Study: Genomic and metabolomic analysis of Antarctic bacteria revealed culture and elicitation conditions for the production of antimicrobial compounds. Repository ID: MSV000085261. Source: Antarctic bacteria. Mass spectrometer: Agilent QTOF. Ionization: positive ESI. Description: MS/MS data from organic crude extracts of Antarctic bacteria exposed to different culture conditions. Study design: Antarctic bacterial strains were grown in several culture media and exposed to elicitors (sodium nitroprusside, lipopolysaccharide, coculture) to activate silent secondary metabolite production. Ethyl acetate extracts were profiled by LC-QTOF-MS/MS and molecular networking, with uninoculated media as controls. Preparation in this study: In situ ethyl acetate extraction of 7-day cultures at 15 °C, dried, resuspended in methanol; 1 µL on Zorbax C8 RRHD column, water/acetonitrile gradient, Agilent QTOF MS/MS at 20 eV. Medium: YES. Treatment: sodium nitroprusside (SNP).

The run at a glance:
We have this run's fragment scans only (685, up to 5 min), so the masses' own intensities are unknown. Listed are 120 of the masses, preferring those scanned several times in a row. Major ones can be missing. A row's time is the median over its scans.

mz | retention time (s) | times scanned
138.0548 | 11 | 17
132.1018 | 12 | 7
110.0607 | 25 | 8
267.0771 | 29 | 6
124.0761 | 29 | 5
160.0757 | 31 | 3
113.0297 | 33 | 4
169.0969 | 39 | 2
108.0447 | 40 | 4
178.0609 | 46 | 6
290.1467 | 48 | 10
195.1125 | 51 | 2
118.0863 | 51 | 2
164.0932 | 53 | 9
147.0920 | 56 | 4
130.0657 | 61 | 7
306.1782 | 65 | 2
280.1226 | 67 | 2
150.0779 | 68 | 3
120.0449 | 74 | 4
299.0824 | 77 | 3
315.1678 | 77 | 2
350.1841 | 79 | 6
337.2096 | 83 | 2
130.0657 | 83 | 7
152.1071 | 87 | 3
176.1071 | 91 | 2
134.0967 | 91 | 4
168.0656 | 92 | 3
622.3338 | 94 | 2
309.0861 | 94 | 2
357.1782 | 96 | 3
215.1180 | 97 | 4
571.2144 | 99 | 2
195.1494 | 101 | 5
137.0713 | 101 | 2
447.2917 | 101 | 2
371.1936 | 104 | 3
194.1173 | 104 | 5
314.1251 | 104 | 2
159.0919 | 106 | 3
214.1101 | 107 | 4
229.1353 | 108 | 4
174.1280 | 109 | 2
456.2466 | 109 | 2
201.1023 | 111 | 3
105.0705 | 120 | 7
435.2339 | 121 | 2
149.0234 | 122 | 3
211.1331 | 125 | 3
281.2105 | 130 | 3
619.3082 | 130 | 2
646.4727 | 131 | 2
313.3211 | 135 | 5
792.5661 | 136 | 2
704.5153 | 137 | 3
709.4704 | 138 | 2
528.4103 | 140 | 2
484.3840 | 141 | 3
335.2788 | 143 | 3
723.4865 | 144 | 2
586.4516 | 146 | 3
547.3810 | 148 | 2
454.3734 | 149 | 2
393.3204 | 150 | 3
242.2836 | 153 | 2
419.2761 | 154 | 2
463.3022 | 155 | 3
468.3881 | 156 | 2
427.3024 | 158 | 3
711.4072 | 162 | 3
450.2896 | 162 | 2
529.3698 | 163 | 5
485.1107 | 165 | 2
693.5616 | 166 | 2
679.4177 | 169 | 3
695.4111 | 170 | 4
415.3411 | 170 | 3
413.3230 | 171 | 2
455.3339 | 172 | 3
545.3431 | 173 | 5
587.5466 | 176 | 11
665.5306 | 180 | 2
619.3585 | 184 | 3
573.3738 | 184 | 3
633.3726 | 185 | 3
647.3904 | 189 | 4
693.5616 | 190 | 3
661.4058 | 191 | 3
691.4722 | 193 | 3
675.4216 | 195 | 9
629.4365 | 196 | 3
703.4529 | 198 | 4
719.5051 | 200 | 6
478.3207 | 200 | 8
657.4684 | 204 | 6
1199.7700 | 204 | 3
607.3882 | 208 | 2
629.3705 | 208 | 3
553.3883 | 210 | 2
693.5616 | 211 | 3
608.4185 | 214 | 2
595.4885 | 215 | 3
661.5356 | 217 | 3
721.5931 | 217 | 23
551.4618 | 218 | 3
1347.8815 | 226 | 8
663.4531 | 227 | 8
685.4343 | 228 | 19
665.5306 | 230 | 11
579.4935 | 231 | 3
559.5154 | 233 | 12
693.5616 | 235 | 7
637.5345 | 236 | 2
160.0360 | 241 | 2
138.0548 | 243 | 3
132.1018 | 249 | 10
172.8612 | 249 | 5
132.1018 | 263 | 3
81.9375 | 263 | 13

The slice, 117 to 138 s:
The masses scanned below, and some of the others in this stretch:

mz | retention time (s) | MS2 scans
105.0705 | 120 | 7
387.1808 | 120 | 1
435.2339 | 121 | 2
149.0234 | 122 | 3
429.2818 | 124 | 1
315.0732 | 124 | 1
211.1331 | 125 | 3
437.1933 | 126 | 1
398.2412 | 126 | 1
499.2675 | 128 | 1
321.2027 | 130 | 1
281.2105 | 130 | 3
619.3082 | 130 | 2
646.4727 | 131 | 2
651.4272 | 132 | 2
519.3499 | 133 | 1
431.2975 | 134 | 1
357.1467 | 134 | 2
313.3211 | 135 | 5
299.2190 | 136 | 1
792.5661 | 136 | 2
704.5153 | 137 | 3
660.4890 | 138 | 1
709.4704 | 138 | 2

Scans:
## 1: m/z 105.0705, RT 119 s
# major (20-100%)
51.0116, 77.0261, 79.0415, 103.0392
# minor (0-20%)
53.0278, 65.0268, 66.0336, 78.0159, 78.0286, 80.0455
Ion formula probably C8H9+. This scan alone may not settle the call. Much of the strong signal is not assigned to this ion.

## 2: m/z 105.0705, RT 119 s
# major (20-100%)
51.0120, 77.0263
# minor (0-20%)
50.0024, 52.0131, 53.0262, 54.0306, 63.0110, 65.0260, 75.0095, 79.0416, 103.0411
Ion formula probably C8H9+. Much of the strong signal is not assigned to this ion.

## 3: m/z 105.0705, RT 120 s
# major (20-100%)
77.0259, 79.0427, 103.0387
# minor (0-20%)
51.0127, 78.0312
Composition C8H9+; not identified further. This scan alone may not settle the call.

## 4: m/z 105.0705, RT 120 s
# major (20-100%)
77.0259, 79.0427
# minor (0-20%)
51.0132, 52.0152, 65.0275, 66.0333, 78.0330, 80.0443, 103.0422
Ion formula probably C8H9+. This scan alone may not settle the call. Much of the strong signal is not assigned to this ion.

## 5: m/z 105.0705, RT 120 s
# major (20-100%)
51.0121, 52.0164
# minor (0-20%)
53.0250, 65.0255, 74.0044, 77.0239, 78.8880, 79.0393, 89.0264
Ion formula probably C8H9+. Much of the strong signal is not assigned to this ion.

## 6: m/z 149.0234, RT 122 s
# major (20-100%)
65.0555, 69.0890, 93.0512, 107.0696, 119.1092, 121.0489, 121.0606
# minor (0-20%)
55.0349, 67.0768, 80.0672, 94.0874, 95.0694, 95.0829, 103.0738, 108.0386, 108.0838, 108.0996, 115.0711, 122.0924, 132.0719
Ion formula probably C8H5O3+. This scan alone may not settle the call. Much of the strong signal is not assigned to this ion.

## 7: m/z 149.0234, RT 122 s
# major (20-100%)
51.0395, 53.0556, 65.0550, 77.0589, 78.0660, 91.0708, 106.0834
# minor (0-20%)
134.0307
Composition C8H5O3+; not identified further. This scan alone may not settle the call. Much of the strong signal is not assigned to this ion.

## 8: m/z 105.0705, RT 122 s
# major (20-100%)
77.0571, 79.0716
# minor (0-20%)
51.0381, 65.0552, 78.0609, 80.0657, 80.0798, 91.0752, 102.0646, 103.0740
Ion formula probably C8H9+. This scan alone may not settle the call.

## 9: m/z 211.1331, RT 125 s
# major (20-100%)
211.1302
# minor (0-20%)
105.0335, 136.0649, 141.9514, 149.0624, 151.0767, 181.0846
Ranked ion formulas (unconfirmed): C12H19O3+ 0.30. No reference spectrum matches.

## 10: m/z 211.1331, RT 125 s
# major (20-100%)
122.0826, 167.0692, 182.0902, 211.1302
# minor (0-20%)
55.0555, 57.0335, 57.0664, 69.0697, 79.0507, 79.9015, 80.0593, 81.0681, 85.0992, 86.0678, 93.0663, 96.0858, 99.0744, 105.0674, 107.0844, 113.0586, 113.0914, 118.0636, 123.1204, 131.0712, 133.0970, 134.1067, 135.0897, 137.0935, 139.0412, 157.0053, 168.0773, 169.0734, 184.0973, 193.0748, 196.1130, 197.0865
Ion formula probably C12H19O3+. Much of the strong signal is not assigned to this ion.

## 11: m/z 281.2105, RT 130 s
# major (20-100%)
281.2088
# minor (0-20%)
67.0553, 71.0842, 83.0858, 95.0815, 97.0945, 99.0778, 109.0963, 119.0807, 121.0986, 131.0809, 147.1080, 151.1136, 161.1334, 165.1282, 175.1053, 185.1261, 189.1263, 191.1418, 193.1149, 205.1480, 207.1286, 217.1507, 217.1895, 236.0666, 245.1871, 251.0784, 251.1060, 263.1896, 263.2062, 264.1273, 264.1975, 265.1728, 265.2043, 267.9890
Ion formula probably C17H29O3+.

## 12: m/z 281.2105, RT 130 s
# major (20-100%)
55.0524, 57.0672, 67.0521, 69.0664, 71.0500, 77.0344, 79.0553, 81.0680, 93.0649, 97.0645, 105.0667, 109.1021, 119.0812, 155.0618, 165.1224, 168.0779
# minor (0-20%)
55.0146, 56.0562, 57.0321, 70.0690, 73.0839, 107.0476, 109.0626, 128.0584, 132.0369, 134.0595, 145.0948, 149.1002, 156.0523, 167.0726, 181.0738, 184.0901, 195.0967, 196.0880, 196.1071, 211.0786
Composition C17H29O3+; not identified further. Much of the strong signal is not assigned to this ion.

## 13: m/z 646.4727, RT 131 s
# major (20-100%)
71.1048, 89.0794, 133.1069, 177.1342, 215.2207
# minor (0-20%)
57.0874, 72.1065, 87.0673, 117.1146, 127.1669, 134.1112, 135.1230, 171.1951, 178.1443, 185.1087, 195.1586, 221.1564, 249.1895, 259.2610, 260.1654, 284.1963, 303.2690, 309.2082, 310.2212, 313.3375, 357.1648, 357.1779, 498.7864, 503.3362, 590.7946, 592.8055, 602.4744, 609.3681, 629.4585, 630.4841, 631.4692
Ion formula probably C31H68NO12+. This scan alone may not settle the call.

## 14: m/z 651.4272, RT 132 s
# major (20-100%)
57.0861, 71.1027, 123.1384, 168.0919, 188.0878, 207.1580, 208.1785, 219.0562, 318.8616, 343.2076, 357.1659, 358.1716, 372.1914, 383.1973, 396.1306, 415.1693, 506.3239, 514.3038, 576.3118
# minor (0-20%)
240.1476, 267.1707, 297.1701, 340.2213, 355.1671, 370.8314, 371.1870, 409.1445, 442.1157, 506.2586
Composition C31H64NaO12+; not identified further. This ion alone may not settle the call.

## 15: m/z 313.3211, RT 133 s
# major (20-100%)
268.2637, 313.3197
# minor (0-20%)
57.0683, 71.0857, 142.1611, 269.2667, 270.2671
[M+H]+ of C19H40N2O; probably N-[3-(dimethylamino)propyl]tetradecanamide, CCCCCCCCCCCCCC(=O)NCCCN(C)C or a near isomer.
Assigned peaks:
  313.3197 = C19H41N2O+ precursor
  268.2637 = C17H34NO+ (C2H7N lost)

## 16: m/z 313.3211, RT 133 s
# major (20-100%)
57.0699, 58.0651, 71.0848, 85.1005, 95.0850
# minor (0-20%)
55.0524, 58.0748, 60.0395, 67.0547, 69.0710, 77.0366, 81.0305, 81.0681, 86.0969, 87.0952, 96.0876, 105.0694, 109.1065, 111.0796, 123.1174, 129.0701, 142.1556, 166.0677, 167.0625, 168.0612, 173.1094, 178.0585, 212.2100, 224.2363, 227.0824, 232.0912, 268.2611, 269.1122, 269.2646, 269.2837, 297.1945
Level 3: related to the [M+H]+ ion of N-[3-(Dimethylamino)propyl]dodecanamide, CCCCCCCCCCCC(=O)NCCCN(C)C, with +C2H4 (+28.0313 Da). Formula C19H40N2O, [M+H]+. Reads as C2H4 more (chain two carbons longer, or two methyls). The formula is firmer than the structure.
Assigned peaks:
  268.2611 = C17H34NO+ (C2H7N lost)
  123.1174 = C9H15+
  95.0850 = C7H11+
  86.0969 = C5H12N+
  85.1005 = C6H13+
  81.0681 = C6H9+
  71.0848 = C5H11+
  69.0710 = C5H9+
  67.0547 = C5H7+
  58.0651 = C3H8N+
  57.0699 = C4H9+

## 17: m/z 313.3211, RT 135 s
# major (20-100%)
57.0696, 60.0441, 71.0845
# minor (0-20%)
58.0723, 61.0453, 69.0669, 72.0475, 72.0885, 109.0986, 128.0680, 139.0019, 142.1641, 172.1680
Ion C19H41N2O+, likely [M+H]+ of C19H40N2O; structure open.
Assigned peaks:
  172.1680 = C10H22NO+
  71.0845 = C5H11+
  60.0441 = C2H6NO+
  57.0696 = C4H9+

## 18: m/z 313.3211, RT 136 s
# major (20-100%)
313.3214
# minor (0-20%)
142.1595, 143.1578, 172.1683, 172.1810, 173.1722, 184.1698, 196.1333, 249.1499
Ion C19H41N2O+, likely [M+H]+ of C19H40N2O; structure open. This scan alone may not settle the call.
Assigned peaks:
  313.3214 = C19H41N2O+ precursor
  184.1698 = C11H22NO+
  172.1683 = C10H22NO+
  142.1595 = C9H20N+
Possible structures for C19H40N2O [M+H]+ (probability):
  CCCCCCCCNCCC(=O)NCCCCCCCC (in silico), p=0.14
  something else, p=0.86

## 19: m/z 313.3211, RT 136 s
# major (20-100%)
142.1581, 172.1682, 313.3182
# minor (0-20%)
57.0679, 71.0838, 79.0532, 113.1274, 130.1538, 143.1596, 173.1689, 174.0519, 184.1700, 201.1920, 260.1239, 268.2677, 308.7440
Ion C19H41N2O+, likely [M+H]+ of C19H40N2O; structure open. Likely class: Carboxylic acids and derivatives.
Assigned peaks:
  313.3182 = C19H41N2O+ precursor
  184.1700 = C11H22NO+
  172.1682 = C10H22NO+
  142.1581 = C9H20N+
  79.0532 = C6H7+
  71.0838 = C5H11+
Possible structures for C19H40N2O [M+H]+ (probability):
  CCCCCCCCNCCC(=O)NCCCCCCCC (in silico), p=0.10
  something else, p=0.90

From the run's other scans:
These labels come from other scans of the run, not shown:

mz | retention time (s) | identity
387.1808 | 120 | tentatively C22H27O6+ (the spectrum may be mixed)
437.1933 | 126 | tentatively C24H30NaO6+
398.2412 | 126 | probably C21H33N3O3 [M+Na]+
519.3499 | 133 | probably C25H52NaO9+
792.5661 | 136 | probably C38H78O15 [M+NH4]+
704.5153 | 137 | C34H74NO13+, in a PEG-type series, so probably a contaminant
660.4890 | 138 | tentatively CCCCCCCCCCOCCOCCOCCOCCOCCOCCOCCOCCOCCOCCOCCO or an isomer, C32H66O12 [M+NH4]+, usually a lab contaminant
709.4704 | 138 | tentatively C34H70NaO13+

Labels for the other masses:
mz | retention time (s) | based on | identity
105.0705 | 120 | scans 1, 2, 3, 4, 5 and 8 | tentatively C8H9+ (the spectrum may be mixed)
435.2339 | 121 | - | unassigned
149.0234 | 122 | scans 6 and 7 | tentatively C8H5O3+ (the spectrum may be mixed)
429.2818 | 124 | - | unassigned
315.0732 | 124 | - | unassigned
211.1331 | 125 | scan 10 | tentatively C12H19O3+ (the spectrum may be mixed)
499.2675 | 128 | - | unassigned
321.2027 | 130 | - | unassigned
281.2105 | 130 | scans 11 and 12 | tentatively C17H29O3+
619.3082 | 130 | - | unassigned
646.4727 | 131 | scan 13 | tentatively C31H68NO12+
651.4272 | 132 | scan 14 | probably C31H64NaO12+
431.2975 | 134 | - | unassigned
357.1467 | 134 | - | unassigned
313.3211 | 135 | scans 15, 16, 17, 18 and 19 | likely N-[3-(dimethylamino)propyl]tetradecanamide or an isomer, C19H40N2O [M+H]+, usually a lab contaminant
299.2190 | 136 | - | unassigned